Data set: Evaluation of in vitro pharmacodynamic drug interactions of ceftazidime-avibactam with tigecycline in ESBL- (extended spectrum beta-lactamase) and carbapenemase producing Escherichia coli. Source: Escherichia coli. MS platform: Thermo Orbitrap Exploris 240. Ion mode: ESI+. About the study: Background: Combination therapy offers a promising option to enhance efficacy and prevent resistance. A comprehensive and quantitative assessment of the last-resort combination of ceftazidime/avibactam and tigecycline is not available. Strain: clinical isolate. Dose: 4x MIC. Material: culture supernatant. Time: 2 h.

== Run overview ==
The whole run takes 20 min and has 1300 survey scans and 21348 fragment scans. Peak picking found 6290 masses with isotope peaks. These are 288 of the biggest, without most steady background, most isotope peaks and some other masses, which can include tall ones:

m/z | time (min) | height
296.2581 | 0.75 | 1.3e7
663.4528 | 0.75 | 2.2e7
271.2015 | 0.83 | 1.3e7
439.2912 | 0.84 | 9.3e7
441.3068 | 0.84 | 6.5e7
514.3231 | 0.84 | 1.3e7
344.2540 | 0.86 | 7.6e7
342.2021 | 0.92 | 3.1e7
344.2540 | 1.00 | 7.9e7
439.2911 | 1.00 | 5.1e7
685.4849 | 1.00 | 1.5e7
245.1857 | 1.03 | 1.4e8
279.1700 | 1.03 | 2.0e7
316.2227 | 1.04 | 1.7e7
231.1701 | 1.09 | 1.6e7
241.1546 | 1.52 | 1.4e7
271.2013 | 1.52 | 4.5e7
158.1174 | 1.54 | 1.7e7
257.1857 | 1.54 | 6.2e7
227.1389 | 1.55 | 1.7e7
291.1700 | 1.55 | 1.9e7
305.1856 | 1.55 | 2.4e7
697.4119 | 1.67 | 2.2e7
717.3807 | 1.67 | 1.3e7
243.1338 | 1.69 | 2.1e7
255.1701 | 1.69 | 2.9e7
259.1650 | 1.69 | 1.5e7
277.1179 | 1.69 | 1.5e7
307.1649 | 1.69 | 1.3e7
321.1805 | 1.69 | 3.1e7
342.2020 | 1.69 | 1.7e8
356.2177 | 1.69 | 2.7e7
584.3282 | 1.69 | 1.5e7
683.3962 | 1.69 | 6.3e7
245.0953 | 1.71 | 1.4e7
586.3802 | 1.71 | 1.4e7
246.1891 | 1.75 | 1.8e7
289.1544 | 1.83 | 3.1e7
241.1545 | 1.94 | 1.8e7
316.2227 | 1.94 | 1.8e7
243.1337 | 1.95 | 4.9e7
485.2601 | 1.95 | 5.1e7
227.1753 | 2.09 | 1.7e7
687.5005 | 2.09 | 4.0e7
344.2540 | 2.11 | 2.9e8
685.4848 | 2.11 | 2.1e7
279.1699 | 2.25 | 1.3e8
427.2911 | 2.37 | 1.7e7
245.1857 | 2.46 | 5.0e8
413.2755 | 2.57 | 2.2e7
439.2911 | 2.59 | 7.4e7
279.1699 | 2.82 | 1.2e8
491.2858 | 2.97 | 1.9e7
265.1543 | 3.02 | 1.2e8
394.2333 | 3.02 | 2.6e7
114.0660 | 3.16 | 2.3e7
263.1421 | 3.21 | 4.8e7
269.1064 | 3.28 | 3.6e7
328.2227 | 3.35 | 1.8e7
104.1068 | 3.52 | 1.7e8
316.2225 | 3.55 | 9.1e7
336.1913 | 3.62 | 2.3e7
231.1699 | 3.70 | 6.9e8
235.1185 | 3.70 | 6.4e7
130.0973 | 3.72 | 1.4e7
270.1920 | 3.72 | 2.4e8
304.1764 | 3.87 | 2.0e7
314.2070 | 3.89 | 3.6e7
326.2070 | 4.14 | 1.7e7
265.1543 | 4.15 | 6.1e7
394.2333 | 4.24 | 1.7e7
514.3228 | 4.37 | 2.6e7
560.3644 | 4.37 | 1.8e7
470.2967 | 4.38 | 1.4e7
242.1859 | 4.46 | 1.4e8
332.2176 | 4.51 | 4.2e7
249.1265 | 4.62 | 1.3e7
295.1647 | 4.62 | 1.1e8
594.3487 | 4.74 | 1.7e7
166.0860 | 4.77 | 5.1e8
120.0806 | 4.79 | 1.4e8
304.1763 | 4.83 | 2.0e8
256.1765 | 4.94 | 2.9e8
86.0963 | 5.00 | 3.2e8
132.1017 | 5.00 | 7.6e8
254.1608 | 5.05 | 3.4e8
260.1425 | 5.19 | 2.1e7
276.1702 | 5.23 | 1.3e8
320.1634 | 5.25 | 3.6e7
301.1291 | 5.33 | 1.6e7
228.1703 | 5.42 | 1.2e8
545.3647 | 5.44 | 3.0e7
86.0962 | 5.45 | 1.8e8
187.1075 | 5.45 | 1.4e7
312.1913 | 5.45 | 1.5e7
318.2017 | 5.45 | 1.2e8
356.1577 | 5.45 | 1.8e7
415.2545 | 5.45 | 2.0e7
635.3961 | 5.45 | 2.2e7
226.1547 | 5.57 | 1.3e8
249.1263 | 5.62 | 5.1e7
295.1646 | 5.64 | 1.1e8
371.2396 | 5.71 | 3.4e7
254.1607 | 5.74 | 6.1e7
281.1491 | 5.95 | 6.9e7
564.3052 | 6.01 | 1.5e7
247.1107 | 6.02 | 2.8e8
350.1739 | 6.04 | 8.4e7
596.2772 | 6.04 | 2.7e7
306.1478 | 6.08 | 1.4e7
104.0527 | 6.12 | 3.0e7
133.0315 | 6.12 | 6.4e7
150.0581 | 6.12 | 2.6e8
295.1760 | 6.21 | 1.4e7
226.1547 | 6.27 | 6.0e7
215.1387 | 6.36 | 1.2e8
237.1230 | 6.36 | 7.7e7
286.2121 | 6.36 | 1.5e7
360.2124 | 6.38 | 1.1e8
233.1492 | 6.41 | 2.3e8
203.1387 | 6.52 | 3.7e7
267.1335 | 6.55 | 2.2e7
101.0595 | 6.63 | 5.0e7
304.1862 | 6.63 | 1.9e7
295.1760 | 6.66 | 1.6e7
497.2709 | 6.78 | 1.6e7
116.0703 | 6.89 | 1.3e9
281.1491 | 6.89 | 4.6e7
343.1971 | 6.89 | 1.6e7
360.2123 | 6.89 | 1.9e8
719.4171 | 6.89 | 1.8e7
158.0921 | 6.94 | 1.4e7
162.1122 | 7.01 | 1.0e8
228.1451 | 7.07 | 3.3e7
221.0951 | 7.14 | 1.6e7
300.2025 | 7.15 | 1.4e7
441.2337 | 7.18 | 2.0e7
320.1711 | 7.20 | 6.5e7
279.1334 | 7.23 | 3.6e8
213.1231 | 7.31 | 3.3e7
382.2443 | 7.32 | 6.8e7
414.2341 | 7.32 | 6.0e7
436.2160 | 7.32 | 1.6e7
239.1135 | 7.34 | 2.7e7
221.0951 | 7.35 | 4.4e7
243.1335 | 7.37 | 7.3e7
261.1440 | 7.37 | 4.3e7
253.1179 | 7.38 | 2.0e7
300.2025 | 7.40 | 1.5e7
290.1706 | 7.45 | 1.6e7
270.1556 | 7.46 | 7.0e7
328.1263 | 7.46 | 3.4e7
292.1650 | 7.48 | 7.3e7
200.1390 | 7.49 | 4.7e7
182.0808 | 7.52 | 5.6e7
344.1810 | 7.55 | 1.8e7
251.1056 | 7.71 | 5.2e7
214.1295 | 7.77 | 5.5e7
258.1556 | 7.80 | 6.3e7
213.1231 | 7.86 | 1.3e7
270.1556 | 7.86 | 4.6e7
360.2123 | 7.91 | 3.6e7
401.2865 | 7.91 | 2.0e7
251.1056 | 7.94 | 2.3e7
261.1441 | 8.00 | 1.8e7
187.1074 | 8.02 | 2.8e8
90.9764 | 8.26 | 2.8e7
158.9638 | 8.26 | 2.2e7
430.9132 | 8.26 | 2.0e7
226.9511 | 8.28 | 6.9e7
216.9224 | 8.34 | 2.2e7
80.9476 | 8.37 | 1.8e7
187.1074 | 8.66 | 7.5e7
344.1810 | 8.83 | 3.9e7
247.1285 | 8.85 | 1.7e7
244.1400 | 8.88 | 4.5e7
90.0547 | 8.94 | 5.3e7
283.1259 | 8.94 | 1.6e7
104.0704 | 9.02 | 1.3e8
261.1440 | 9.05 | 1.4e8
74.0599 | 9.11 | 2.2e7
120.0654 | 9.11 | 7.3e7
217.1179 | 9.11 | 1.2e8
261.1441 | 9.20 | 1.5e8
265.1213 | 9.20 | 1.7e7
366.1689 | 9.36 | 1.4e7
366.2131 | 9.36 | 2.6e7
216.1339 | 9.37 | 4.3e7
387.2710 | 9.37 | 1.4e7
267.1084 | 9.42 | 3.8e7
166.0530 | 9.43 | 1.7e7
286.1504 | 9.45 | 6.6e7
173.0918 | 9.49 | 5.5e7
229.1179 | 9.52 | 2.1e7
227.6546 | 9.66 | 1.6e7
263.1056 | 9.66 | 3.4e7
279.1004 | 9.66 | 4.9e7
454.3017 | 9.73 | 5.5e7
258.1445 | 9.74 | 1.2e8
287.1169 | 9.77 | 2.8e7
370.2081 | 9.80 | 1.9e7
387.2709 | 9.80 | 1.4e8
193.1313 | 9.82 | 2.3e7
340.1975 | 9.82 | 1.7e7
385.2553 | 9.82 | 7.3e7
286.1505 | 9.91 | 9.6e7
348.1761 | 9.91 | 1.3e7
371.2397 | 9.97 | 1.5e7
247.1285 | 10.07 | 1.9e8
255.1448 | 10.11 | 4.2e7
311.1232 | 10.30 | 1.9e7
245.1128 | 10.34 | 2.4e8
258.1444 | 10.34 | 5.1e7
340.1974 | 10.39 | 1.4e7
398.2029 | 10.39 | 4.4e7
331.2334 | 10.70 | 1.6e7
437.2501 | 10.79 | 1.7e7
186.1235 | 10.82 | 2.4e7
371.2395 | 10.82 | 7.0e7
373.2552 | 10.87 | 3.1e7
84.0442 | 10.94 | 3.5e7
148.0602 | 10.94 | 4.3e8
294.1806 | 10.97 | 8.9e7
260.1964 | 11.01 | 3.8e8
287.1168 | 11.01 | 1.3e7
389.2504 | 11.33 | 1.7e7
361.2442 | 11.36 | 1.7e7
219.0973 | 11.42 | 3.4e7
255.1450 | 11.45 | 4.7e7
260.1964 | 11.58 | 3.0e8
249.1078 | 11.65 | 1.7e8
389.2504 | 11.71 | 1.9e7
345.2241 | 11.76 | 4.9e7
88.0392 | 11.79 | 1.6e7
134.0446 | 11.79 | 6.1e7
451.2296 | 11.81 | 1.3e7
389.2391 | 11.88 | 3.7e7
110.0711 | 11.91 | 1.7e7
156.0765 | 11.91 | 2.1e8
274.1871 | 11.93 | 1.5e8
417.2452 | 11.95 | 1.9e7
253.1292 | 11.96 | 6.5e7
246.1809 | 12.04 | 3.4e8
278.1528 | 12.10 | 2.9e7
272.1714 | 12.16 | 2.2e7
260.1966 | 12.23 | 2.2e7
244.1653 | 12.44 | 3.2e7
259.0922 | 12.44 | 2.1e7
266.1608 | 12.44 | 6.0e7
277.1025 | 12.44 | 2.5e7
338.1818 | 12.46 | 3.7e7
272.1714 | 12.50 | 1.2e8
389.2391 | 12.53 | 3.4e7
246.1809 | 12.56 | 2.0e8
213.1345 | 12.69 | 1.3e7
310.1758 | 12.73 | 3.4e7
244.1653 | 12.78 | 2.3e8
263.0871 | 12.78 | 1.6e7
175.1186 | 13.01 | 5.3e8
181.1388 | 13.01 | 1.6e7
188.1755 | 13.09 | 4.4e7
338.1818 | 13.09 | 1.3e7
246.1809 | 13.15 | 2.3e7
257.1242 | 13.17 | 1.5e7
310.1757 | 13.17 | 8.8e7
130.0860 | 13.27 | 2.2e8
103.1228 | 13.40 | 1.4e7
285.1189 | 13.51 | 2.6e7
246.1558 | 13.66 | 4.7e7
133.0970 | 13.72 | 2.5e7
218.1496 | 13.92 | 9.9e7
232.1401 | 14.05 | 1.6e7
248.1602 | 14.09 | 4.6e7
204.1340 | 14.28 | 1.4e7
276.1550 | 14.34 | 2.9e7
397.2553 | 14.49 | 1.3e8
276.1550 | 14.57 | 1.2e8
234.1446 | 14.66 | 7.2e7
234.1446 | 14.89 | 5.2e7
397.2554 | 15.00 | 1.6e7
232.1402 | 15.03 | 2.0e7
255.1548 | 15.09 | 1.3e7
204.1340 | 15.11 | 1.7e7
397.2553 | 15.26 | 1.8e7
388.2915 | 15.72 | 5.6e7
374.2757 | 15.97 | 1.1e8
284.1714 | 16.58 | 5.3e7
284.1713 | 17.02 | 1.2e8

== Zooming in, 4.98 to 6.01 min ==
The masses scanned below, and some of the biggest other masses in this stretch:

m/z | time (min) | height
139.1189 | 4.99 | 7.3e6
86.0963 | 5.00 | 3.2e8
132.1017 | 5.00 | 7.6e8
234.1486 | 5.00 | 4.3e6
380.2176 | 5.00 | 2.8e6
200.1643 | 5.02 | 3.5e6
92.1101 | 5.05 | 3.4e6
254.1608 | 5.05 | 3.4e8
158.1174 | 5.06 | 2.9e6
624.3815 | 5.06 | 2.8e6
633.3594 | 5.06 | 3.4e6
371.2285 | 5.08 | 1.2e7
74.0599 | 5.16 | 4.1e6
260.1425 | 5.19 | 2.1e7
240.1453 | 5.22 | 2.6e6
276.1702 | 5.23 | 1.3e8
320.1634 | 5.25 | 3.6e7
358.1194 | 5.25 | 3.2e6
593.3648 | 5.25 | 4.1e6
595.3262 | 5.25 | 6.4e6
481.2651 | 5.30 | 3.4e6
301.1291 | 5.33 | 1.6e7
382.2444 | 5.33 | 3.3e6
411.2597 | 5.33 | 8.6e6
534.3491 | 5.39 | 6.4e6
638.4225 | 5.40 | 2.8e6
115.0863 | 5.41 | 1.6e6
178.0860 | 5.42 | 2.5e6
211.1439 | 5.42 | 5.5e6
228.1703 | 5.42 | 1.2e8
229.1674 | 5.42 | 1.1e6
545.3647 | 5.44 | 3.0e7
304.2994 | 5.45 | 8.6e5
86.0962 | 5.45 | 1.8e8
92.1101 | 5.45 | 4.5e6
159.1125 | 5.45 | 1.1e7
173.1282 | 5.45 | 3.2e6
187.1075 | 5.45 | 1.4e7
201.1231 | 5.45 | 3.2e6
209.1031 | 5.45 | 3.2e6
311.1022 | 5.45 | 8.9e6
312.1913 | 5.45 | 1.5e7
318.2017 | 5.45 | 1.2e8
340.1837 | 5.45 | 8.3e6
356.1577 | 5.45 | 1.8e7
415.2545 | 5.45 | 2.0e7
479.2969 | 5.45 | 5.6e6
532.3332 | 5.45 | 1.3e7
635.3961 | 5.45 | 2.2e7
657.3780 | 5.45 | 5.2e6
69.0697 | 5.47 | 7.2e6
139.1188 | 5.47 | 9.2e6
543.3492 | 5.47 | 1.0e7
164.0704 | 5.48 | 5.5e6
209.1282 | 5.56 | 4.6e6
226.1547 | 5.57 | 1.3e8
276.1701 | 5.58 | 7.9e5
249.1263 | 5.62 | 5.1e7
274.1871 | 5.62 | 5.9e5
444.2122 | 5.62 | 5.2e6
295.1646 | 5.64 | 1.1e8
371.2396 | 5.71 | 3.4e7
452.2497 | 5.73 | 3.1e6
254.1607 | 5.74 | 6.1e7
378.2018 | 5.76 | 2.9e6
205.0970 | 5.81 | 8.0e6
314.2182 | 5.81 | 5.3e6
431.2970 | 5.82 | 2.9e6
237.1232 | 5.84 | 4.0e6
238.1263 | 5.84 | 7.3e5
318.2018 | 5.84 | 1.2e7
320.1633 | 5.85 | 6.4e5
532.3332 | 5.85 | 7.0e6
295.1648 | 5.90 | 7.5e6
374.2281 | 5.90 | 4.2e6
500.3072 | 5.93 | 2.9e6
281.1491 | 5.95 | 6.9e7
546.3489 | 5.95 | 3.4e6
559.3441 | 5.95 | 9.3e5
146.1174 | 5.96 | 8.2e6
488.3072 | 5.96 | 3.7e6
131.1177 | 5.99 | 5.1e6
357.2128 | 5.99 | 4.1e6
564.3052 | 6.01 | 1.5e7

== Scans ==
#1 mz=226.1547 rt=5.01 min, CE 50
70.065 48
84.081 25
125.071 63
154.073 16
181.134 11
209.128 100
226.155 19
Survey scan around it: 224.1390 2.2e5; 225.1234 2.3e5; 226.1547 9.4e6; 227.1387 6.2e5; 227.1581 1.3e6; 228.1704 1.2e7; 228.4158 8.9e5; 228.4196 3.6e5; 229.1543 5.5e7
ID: C11H20N3O2+; most likely C11H19N3O2 as [M+H]+. No structure assigned. Confidence 0.83.
Peak formulas, by exact mass:
70.065 C4H8N+
84.081 C5H10N+
125.071 C6H9N2O+
154.073 C7H10N2O2+•
181.134 C10H17N2O+ loss of CH3NO
209.128 C11H17N2O2+ loss of NH3
226.155 C11H20N3O2+ (precursor)

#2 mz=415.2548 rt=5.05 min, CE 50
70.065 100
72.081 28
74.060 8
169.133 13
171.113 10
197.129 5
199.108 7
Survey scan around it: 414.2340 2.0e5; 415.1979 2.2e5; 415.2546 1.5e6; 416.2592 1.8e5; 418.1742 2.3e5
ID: C19H35N4O6+; most likely C19H34N4O6 as [M+H]+. No structure assigned. Confidence 1.00.
Structure candidates for C19H34N4O6 [M+H]+, most likely first:
CC(C)C(NC(=O)C(NC(=O)C1CCCN1C(=O)C(N)C(C)O)C(C)C)C(=O)O (in silico), p=0.21
none of these, p=0.79
Peak formulas, by exact mass:
70.065 C4H8N+
72.081 C4H10N+
74.060 C3H8NO+
169.133 C9H17N2O+
171.113 C8H15N2O2+
197.129 C10H17N2O2+
199.108 C9H15N2O3+

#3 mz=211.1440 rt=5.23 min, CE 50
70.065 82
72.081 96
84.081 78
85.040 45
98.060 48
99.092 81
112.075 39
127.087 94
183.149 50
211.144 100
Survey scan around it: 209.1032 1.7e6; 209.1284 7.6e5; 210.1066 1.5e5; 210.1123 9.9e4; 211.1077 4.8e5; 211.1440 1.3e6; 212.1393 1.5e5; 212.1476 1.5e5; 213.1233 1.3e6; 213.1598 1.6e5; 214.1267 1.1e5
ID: C11H19N2O2+; most likely C11H18N2O2 as [M+H]+. No structure assigned. Confidence 0.95.
Peak formulas, by exact mass:
70.065 C4H8N+
72.081 C4H10N+
84.081 C5H10N+
85.040 C3H5N2O+
98.060 C5H8NO+
99.092 C5H11N2+
112.075 C6H10NO+ loss of C5H9NO
127.087 C6H11N2O+ loss of C5H8O
183.149 C10H19N2O+ loss of CO
211.144 C11H19N2O2+ (precursor)

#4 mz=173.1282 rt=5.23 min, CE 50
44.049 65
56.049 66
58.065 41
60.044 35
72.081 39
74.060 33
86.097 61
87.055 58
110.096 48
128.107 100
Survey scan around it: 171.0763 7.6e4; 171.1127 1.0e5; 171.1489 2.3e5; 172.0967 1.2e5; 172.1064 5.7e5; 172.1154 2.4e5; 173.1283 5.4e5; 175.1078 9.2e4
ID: The ion is C8H17N2O2+. Confidence 0.99.
Peak formulas, by exact mass:
44.049 C2H6N+
56.049 C3H6N+
58.065 C3H8N+
60.044 C2H6NO+
72.081 C4H10N+
74.060 C3H8NO+ loss of C5H9NO
86.097 C5H12N+ loss of C3H5NO2
87.055 C3H7N2O+ loss of C5H10O
110.096 C7H12N+ loss of CH5NO2
128.107 C7H14NO+ loss of CH3NO

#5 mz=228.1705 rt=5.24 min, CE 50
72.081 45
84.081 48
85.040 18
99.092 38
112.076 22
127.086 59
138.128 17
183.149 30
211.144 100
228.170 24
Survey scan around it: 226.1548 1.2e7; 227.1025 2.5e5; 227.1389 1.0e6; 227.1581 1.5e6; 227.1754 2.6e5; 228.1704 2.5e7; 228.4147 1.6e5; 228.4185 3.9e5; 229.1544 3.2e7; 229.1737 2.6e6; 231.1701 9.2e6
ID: Elutes with scan 3, and together they fit one molecule, C11H18N2O2, as [M+H]+ there and [M+NH4]+ here. That would make the ion C11H22N3O2+.
Peak formulas, by exact mass:
72.081 C4H10N+
84.081 C5H10N+
85.040 C3H5N2O+
99.092 C5H11N2+
112.076 C6H10NO+
127.086 C6H11N2O+
138.128 C9H16N+ loss of C2H6N2O2
183.149 C10H19N2O+ loss of CH3NO
211.144 C11H19N2O2+ loss of NH3
228.170 C11H22N3O2+ (precursor)

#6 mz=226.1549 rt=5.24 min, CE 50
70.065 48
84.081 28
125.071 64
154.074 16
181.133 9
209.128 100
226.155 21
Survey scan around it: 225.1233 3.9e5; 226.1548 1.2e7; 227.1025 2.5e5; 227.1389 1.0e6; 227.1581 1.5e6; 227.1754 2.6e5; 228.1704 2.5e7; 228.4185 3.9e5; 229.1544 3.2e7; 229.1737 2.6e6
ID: C11H20N3O2+; most likely C11H19N3O2 as [M+H]+. No structure assigned. Confidence 0.83.
Peak formulas, by exact mass:
70.065 C4H8N+
84.081 C5H10N+
125.071 C6H9N2O+
154.074 C7H10N2O2+•
181.133 C10H17N2O+ loss of CH3NO
209.128 C11H17N2O2+ loss of NH3
226.155 C11H20N3O2+ (precursor)

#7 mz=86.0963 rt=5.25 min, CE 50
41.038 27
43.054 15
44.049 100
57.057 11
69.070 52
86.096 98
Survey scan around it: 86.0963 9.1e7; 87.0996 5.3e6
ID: The ion is C5H12N+. May be an in-source fragment. Confidence 1.00.
Peak formulas, by exact mass:
41.038 C3H5+ loss of C2H7N
43.054 C3H7+ loss of C2H5N
44.049 C2H6N+ loss of C3H6
69.070 C5H9+ loss of NH3
86.096 C5H12N+ (precursor)

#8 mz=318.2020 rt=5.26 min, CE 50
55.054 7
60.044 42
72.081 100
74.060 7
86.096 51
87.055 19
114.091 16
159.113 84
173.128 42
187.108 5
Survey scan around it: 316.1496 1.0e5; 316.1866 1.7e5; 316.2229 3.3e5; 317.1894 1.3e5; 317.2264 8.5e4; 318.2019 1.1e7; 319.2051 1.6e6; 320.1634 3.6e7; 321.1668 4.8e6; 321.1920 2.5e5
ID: C14H28N3O5+; most likely C14H27N3O5 as [M+H]+. No structure assigned. Confidence 1.00.
Structure candidates for C14H27N3O5 [M+H]+, most likely first:
Ser-Val-Leu, CC(C)CC(NC(=O)C(NC(=O)C(N)CO)C(C)C)C(=O)O, p=0.12
Ser-Leu-Val, CC(C)CC(NC(=O)C(N)CO)C(=O)NC(C(=O)O)C(C)C, p=0.06
Ser-Val-Ile, CCC(C)C(NC(=O)C(NC(=O)C(N)CO)C(C)C)C(=O)O, p=0.04
none of these, p=0.78
Peak formulas, by exact mass:
55.054 C4H7+
60.044 C2H6NO+
72.081 C4H10N+
74.060 C3H8NO+
86.096 C5H12N+
87.055 C3H7N2O+
114.091 C6H12NO+
159.113 C7H15N2O2+
173.128 C8H17N2O2+
187.108 C8H15N2O3+

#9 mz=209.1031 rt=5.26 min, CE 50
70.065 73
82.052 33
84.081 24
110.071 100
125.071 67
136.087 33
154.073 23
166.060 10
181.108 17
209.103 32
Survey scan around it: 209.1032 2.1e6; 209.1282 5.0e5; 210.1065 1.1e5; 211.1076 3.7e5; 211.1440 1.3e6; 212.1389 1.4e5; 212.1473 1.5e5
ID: The ion is C9H13N4O2+. Confidence 0.99. Class: Carboxylic acids and derivatives.
Peak formulas, by exact mass:
70.065 C4H8N+
84.081 C5H10N+
110.071 C5H8N3+ loss of C4H5NO2
125.071 C6H9N2O+ loss of C3H4N2O
136.087 C7H10N3+ loss of C2H3NO2
154.073 C7H10N2O2+•
166.060 C7H8N3O2+ loss of C2H5N
181.108 C8H13N4O+ loss of CO
209.103 C9H13N4O2+ (precursor)

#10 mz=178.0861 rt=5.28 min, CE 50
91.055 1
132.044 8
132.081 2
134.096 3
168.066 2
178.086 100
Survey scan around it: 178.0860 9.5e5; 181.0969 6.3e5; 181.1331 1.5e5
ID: The ion is C10H12NO2+. Confidence 0.99.
Peak formulas, by exact mass:
91.055 C7H7+ loss of C3H5NO2
132.044 C8H6NO+ loss of C2H6O
132.081 C9H10N+ loss of CH2O2
134.096 C9H12N+ loss of CO2
178.086 C10H12NO2+ (precursor)

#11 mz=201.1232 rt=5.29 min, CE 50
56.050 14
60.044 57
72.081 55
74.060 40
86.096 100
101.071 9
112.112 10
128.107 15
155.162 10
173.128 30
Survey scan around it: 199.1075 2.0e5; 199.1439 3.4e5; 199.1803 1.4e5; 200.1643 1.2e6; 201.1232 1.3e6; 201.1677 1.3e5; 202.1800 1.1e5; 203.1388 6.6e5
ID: The ion is C9H17N2O3+. Confidence 1.00. Class: Carboxylic acids and derivatives.
Peak formulas, by exact mass:
56.050 C3H6N+
60.044 C2H6NO+
72.081 C4H10N+
74.060 C3H8NO+
86.096 C5H12N+
101.071 C4H9N2O+
112.112 C7H14N+ loss of C2H3NO3
128.107 C7H14NO+ loss of C2H3NO2
173.128 C8H17N2O2+ loss of CO

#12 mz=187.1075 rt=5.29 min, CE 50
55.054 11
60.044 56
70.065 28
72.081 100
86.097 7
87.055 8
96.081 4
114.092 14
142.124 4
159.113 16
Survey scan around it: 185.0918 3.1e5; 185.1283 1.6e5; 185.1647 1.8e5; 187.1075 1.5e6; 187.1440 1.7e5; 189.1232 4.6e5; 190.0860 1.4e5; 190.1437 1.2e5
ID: The ion is C8H15N2O3+. May be an in-source fragment. Confidence 1.00.
Peak formulas, by exact mass:
55.054 C4H7+
60.044 C2H6NO+
70.065 C4H8N+
72.081 C4H10N+
86.097 C5H12N+
87.055 C3H7N2O+
96.081 C6H10N+ loss of C2H5NO3
114.092 C6H12NO+ loss of C2H3NO2
159.113 C7H15N2O2+ loss of CO

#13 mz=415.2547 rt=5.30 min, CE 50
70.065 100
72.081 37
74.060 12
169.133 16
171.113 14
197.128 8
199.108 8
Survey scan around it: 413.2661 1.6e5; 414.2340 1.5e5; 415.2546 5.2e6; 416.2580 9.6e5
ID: C19H35N4O6+; most likely C19H34N4O6 as [M+H]+. No structure assigned. Confidence 1.00. Class: Polypeptides.
Structure candidates for C19H34N4O6 [M+H]+, most likely first:
CC(C)C(NC(=O)C(NC(=O)C1CCCN1C(=O)C(N)C(C)O)C(C)C)C(=O)O (in silico), p=0.21
none of these, p=0.79
Peak formulas, by exact mass:
70.065 C4H8N+
72.081 C4H10N+
74.060 C3H8NO+
169.133 C9H17N2O+
171.113 C8H15N2O2+
197.128 C10H17N2O2+
199.108 C9H15N2O3+

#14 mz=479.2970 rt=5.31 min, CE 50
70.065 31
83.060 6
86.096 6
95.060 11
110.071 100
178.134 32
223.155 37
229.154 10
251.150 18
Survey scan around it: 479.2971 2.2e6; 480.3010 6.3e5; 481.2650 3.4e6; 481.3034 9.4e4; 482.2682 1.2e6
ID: The ion is C23H39N6O5+. Confidence 1.00.
Peak formulas, by exact mass:
70.065 C4H8N+
83.060 C4H7N2+
86.096 C5H12N+
95.060 C5H7N2+
110.071 C5H8N3+
178.134 C10H16N3+
223.155 C11H19N4O+
229.154 C11H21N2O3+
251.150 C12H19N4O2+

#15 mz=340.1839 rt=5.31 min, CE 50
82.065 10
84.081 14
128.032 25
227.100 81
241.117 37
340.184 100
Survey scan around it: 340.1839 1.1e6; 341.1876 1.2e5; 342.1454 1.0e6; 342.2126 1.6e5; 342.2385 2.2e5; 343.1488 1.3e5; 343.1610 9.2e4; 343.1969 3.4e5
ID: Comes out with scan 8, and together they fit one molecule, C14H27N3O5, as [M+H]+ there and [M+Na]+ here. The ion is then C14H27N3NaO5+.
Peak formulas, by exact mass:
82.065 C5H8N+
84.081 C5H10N+
128.032 C3H7NNaO3+
227.100 C8H16N2NaO4+
241.117 C9H18N2NaO4+ loss of C5H9NO
340.184 C14H27N3NaO5+ (precursor)

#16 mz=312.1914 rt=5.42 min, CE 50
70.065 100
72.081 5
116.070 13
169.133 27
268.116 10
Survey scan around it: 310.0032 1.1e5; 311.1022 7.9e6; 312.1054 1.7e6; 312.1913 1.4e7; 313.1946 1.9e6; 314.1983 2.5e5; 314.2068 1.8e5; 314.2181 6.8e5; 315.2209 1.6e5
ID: Tentatively Pro-Val-Pro, CC(C)C(NC(=O)C1CCCN1)C(=O)N1CCCC1C(=O)O or a related isomer (C15H25N3O4, [M+H]+). Confidence 0.64.
Peak formulas, by exact mass:
70.065 C4H8N+
72.081 C4H10N+
116.070 C5H10NO2+
169.133 C9H17N2O+

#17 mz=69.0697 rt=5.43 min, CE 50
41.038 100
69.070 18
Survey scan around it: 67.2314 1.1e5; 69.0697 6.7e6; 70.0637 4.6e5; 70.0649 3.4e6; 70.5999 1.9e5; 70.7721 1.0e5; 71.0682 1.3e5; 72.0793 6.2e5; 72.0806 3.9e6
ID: Appears at about the same time as scan 7, whose fragments include this mass, so it may be a piece formed before the scan. From this scan alone: The ion is C5H9+. Confidence 0.92.
Structure candidates for C5H10O [M+H-H2O]+, most likely first:
2-methyl-3-buten-2-ol, C=CC(C)(C)O, p=0.16
1-methylcyclobutan-1-ol, CC1(O)CCC1, p=0.03
none of these, p=0.81
Peak formulas, by exact mass:
41.038 C3H5+ loss of C2H4
69.070 C5H9+ (precursor)

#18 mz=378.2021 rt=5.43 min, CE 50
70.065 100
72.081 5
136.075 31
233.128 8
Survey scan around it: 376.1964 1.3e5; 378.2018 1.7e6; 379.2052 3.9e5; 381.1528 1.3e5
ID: Tentatively Pro-Tyr-Val, CC(C)C(NC(=O)C(Cc1ccc(O)cc1)NC(=O)C1CCCN1)C(=O)O or a related isomer (C19H27N3O5, [M+H]+). Confidence 0.52.
Structure candidates for C19H27N3O5 [M+H]+, most likely first:
Pro-Tyr-Val, CC(C)C(NC(=O)C(Cc1ccc(O)cc1)NC(=O)C1CCCN1)C(=O)O, p=0.20
Val-Tyr-Pro, CC(C)C(N)C(=O)NC(Cc1ccc(O)cc1)C(=O)N1CCCC1C(=O)O, p=0.07
Tyr-Val-Pro, CC(C)C(NC(=O)C(N)Cc1ccc(O)cc1)C(=O)N1CCCC1C(=O)O, p=0.06
none of these, p=0.67
Peak formulas, by exact mass:
70.065 C4H8N+
72.081 C4H10N+
136.075 C8H10NO+
233.128 C13H17N2O2+

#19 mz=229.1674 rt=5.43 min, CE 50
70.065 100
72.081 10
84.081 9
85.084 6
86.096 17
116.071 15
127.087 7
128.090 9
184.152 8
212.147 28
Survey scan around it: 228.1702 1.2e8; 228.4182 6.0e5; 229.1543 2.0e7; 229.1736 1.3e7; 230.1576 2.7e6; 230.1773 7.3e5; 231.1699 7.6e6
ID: Small ions: 127.087 C6H11N2O+, 116.071 C5H10NO2+, 86.096 C5H12N+, 84.081 C5H10N+, 72.081 C4H10N+, 70.065 C4H8N+. Possible markers: 86.096 (leucine or isoleucine immonium), 70.065 (proline immonium). Formula: undetermined. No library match. The spectrum may be mixed.

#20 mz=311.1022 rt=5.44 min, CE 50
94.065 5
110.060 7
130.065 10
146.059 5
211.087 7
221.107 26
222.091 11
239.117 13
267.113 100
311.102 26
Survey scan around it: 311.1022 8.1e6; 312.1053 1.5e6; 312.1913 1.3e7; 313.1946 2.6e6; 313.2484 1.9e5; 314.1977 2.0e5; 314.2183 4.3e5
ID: C17H15N2O4+; most likely C17H14N2O4 as [M+H]+. No structure assigned. Confidence 0.73.
Peak formulas, by exact mass:
94.065 C6H8N+
110.060 C6H8NO+
130.065 C9H8N+
146.059 C9H8NO+
211.087 C13H11N2O+
221.107 C15H13N2+ loss of C2H2O4
222.091 C15H12NO+ loss of C2H3NO3
239.117 C15H15N2O+ loss of C2O3
267.113 C16H15N2O2+ loss of CO2
311.102 C17H15N2O4+ (precursor)

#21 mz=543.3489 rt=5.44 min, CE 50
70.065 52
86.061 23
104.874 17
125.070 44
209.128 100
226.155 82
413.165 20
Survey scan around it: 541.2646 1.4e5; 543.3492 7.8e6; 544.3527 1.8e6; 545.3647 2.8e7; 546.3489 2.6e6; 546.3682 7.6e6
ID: Small ions: 125.070 C6H9N2O+, 70.065 C4H8N+. Possible markers: 70.065 (proline immonium). Formula: undetermined. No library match.

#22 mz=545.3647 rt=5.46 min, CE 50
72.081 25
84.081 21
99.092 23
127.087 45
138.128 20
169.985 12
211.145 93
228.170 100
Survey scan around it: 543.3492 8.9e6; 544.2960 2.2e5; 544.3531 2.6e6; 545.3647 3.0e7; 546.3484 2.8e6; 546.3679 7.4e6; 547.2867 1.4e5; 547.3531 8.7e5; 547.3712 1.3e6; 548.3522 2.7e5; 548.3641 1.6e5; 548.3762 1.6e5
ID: Small ions: 138.128 C9H16N+, 99.092 C5H11N2+, 84.081 C5H10N+, 72.081 C4H10N+. Possible markers: 84.081 (lysine or pipecolate immonium). Formula: undetermined. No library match.

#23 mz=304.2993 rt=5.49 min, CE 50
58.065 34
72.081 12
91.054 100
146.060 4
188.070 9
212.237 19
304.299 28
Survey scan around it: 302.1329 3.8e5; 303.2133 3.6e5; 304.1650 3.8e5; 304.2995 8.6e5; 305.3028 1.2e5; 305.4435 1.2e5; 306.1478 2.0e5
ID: The ion is C21H38N+. Confidence 1.00.
Peak formulas, by exact mass:
58.065 C3H8N+
72.081 C4H10N+
91.054 C7H7+
212.237 C14H30N+ loss of C7H8
304.299 C21H38N+ (precursor)

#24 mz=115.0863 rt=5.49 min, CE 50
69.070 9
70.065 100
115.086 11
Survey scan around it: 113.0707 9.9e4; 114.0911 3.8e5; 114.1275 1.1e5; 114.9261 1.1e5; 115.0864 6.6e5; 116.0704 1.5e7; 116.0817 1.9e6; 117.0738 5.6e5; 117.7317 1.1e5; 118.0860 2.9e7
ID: The ion is C5H11N2O+. May be an in-source fragment. Confidence 1.00.
Peak formulas, by exact mass:
70.065 C4H8N+ loss of CH3NO
115.086 C5H11N2O+ (precursor)

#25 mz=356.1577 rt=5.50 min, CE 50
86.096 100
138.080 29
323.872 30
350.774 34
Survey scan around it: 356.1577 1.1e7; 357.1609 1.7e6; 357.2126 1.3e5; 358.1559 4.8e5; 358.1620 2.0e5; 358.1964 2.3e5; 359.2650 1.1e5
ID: This mass peaks at the same time as that of scan 8, and the two masses fit one molecule, C14H27N3O5, as [M+H]+ there and [M+K]+ here. The ion is then C14H27KN3O5+.
Peak formulas, by exact mass:
86.096 C5H12N+

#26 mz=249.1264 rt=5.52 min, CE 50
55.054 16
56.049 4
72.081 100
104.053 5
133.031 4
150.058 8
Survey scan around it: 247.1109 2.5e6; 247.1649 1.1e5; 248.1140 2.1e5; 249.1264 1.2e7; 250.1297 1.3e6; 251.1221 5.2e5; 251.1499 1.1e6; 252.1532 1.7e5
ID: [M+H]+ of C10H20N2O3S; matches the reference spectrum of CSCCC(NC(=O)C(N)C(C)C)C(=O)O.
Peak formulas, by exact mass:
55.054 C4H7+
56.049 C3H6N+
72.081 C4H10N+ valine immonium
104.053 C4H10NS+
133.031 C5H9O2S+ (*C(CCSC)C(=O)O)
150.058 C5H12NO2S+ (*NC(CCSC)C(=O)O)

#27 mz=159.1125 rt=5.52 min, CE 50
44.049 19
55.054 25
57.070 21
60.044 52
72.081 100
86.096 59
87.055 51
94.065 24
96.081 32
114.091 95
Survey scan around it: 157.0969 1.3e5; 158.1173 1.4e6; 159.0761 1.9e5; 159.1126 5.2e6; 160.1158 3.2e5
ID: This mass peaks at the same time as that of scan 8, which has this ion among its fragments, so it may be a piece formed before the scan. Going by this scan only: The ion is C7H15N2O2+. Confidence 1.00. Class: Carboxylic acids and derivatives.
Peak formulas, by exact mass:
44.049 C2H6N+
55.054 C4H7+
57.070 C4H9+
60.044 C2H6NO+ loss of C5H9NO
72.081 C4H10N+ loss of C3H5NO2
86.096 C5H12N+ loss of C2H3NO2
87.055 C3H7N2O+ loss of C4H8O
94.065 C6H8N+
96.081 C6H10N+ loss of CH5NO2
114.091 C6H12NO+ loss of CH3NO

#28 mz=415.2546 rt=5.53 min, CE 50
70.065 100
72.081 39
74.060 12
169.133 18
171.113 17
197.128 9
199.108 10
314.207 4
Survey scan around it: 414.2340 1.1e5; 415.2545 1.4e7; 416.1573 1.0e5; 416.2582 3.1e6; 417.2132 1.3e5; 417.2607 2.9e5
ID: C19H35N4O6+; most likely C19H34N4O6 as [M+H]+. No structure assigned. Confidence 1.00.
Structure candidates for C19H34N4O6 [M+H]+, most likely first:
CC(C)C(NC(=O)C(NC(=O)C1CCCN1C(=O)C(N)C(C)O)C(C)C)C(=O)O (in silico), p=0.21
none of these, p=0.79
Peak formulas, by exact mass:
70.065 C4H8N+
72.081 C4H10N+
74.060 C3H8NO+
169.133 C9H17N2O+
171.113 C8H15N2O2+
197.128 C10H17N2O2+
199.108 C9H15N2O3+
314.207 C15H28N3O4+

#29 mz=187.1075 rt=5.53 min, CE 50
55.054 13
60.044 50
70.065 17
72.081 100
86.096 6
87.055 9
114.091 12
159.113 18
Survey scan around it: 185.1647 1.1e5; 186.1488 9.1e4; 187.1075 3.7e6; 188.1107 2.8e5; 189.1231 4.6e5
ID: The ion is C8H15N2O3+. Confidence 1.00.
Peak formulas, by exact mass:
55.054 C4H7+
60.044 C2H6NO+
70.065 C4H8N+
72.081 C4H10N+
86.096 C5H12N+
87.055 C3H7N2O+
114.091 C6H12NO+ loss of C2H3NO2
159.113 C7H15N2O2+ loss of CO

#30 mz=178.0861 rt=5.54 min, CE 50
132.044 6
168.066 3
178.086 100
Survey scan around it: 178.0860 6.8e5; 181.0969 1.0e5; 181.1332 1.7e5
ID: The ion is C10H12NO2+. May be an in-source fragment. Confidence 0.99.
Peak formulas, by exact mass:
132.044 C8H6NO+ loss of C2H6O
178.086 C10H12NO2+ (precursor)

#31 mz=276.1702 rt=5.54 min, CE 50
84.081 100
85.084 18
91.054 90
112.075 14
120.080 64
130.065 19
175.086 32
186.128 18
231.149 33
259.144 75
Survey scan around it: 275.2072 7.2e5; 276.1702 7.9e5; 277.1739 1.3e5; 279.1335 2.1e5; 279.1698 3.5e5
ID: C15H22N3O2+; most likely C15H21N3O2 as [M+H]+. No structure assigned. Confidence 0.96.
Structure candidates for C15H21N3O2 [M+H]+, most likely first:
3-(4-aminobutyl)-6-benzylpiperazine-2,5-dione, NCCCCC1NC(=O)C(Cc2ccccc2)NC1=O, p=0.17
CC(C)(N)CC1NC(=O)C(Cc2ccccc2)NC1=O (in silico), p=0.05
none of these, p=0.78
Peak formulas, by exact mass:
84.081 C5H10N+
91.054 C7H7+
112.075 C6H10NO+
120.080 C8H10N+
130.065 C9H8N+
175.086 C10H11N2O+
186.128 C13H16N+ loss of C2H6N2O2
231.149 C14H19N2O+ loss of CH3NO
259.144 C15H19N2O2+ loss of NH3

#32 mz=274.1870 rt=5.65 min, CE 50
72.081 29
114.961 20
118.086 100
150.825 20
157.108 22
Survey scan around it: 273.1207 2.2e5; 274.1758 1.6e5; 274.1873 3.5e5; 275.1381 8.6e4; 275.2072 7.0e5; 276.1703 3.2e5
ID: Tentative composition C11H24N5O3+. Confidence 0.79.
Peak formulas, by exact mass:
72.081 C4H10N+
118.086 C5H12NO2+
157.108 C6H13N4O+

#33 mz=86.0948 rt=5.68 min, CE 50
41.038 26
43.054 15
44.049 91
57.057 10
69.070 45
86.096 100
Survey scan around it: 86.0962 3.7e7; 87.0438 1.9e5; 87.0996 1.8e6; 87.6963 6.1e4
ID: C5H12N+; most likely C5H11N as [M+H]+. No structure assigned. Confidence 0.83.
Peak formulas, by exact mass:
41.038 C3H5+ loss of C2H7N
43.054 C3H7+ loss of C2H5N
44.049 C2H6N+ loss of C3H6
69.070 C5H9+ loss of NH3
86.096 C5H12N+ (precursor)

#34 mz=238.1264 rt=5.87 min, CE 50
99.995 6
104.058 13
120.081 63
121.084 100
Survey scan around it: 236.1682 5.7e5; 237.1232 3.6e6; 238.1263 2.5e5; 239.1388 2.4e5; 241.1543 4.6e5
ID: The ion is C12H17N2O3+. What was isolated is the M+1 isotope of that ion.

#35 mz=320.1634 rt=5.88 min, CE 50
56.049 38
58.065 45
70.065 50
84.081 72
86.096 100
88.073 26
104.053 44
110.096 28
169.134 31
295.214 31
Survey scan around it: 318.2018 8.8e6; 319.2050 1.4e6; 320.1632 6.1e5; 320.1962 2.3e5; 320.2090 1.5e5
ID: C13H26N3O4S+; most likely C13H25N3O4S as [M+H]+. No structure assigned. This scan alone may not settle the call. Confidence 0.92.
Peak formulas, by exact mass:
56.049 C3H6N+
58.065 C3H8N+
70.065 C4H8N+
84.081 C5H10N+
86.096 C5H12N+
104.053 C4H10NS+
110.096 C7H12N+
169.134 C9H17N2O+

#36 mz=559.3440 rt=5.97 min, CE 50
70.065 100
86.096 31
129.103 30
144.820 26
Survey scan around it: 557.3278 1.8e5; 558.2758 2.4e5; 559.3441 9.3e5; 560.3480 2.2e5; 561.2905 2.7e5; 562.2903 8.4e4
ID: Tentative composition C25H47N6O8+. The call may need more than this one scan. Confidence 0.81.
Structure candidates for C25H46N6O8 [M+H]+, most likely first:
CC(C)CC(NC(=O)C(CCC(=O)O)NC(=O)C(C)N)C(=O)NC(C(=O)NC(CCCCN)C(=O)O)C(C)C (in silico), p=0.10
none of these, p=0.90
Peak formulas, by exact mass:
70.065 C4H8N+
86.096 C5H12N+
129.103 C6H13N2O+

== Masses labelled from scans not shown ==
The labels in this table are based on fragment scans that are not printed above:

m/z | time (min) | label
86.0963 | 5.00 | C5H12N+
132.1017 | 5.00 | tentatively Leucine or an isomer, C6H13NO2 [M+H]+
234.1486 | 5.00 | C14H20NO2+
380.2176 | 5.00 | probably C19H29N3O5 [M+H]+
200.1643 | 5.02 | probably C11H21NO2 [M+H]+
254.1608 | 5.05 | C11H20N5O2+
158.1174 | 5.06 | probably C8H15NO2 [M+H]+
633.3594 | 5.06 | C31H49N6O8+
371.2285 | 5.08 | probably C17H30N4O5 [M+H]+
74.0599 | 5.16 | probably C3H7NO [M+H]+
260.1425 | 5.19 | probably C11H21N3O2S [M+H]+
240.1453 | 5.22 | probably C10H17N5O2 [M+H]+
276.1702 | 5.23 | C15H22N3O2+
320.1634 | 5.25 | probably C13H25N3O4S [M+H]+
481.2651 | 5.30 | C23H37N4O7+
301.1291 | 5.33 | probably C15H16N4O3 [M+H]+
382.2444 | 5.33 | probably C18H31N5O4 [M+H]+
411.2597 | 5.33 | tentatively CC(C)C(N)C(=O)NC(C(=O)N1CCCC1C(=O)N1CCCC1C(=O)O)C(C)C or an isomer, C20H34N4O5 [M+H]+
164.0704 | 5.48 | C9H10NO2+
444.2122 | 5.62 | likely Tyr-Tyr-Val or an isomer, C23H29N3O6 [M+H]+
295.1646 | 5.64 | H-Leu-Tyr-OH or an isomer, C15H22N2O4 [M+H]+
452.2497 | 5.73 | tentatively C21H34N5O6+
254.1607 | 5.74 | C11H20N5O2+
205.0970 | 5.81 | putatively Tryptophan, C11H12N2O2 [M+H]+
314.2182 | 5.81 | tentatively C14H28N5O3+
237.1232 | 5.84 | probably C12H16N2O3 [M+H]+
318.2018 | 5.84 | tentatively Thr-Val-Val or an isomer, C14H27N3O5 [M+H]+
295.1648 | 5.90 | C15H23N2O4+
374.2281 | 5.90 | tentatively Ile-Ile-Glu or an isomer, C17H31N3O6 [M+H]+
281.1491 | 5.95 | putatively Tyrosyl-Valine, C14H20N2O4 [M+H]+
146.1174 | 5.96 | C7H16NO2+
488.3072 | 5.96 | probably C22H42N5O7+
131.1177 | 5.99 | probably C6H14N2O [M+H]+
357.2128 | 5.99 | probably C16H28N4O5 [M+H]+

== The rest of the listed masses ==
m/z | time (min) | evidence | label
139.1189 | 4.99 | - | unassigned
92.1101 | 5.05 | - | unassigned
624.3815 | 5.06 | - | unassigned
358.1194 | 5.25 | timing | probably [M+K]+ of the molecule that gives 320.1634 (C13H25N3O4S)
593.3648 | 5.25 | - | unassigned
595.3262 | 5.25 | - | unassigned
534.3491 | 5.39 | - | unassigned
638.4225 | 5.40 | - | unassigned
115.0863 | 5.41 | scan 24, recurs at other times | C5H11N2O+ (perhaps background, or a peak's tail)
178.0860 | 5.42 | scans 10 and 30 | C10H12NO2+
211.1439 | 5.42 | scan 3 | probably C11H18N2O2 [M+H]+
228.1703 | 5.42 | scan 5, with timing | probably [M+NH4]+ of the molecule that gives 211.1439 (C11H18N2O2)
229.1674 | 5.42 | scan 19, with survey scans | probably an isotope peak of 228.1703
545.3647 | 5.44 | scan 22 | unassigned
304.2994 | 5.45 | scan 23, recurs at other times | C21H38N+ (perhaps background, or a peak's tail)
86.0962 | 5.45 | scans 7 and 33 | probably C5H11N [M+H]+
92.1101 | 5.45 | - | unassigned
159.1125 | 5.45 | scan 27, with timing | C7H15N2O2+, probably an in-source fragment of the molecule that gives 318.2017 (C14H27N3O5)
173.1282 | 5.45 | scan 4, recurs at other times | C8H17N2O2+ (perhaps background, or a peak's tail)
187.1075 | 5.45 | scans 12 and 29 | C8H15N2O3+
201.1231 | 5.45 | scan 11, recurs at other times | C9H17N2O3+ (perhaps background, or a peak's tail)
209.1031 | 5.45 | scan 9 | C9H13N4O2+
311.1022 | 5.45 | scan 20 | probably C17H14N2O4 [M+H]+
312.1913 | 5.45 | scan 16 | tentatively Pro-Val-Pro or an isomer, C15H25N3O4 [M+H]+
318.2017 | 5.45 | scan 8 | probably C14H27N3O5 [M+H]+
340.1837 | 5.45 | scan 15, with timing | probably [M+Na]+ of the molecule that gives 318.2017 (C14H27N3O5)
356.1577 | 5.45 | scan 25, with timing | probably [M+K]+ of the molecule that gives 318.2017 (C14H27N3O5)
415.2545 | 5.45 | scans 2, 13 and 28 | probably C19H34N4O6 [M+H]+
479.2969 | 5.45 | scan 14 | C23H39N6O5+
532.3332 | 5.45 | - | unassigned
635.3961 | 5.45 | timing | probably [2M+H]+ of the molecule that gives 318.2017 (C14H27N3O5)
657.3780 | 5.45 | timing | probably [2M+Na]+ of the molecule that gives 318.2017 (C14H27N3O5)
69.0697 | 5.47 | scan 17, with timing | probably [M+H-NH3]+ of the molecule that gives 86.0962 (C5H11N)
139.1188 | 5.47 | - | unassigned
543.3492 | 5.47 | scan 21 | unassigned
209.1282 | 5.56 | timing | probably [M+H-NH3]+ of the molecule that gives 226.1547 (C11H19N3O2)
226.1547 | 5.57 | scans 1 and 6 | probably C11H19N3O2 [M+H]+
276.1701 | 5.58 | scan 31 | probably C15H21N3O2 [M+H]+
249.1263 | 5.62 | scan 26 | putatively CSCCC(NC(=O)C(N)C(C)C)C(=O)O, C10H20N2O3S [M+H]+
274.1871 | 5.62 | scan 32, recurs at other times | tentatively C11H24N5O3+ (perhaps background, or a peak's tail)
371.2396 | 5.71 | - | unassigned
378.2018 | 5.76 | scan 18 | tentatively Pro-Tyr-Val or an isomer, C19H27N3O5 [M+H]+
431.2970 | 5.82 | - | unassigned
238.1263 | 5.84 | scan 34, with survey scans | probably an isotope peak of 237.1232
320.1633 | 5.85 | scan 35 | probably C13H25N3O4S [M+H]+
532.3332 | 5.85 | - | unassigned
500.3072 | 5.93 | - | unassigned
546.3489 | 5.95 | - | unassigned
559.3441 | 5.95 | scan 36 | tentatively C25H47N6O8+
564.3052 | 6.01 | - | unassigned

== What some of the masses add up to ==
- At 5.25 min, 2 masses probably come from one molecule, C13H25N3O4S: 320.1634 [M+H]+ and 358.1194 [M+K]+.
- At 5.42 min, 2 masses probably come from one molecule, C11H18N2O2: 211.1439 [M+H]+ and 228.1703 [M+NH4]+.
- At 5.45 min, 2 masses probably come from one molecule, C5H11N: 86.0962 [M+H]+ and 69.0697 [M+H-NH3]+.
- At 5.45 min, 6 masses probably come from one molecule, C14H27N3O5: 318.2017 [M+H]+, 340.1837 [M+Na]+, 356.1577 [M+K]+, 635.3961 [2M+H]+, 657.3780 [2M+Na]+ and 159.1125 fragment.
- At 5.57 min, 2 masses probably come from one molecule, C11H19N3O2: 226.1547 [M+H]+ and 209.1282 [M+H-NH3]+.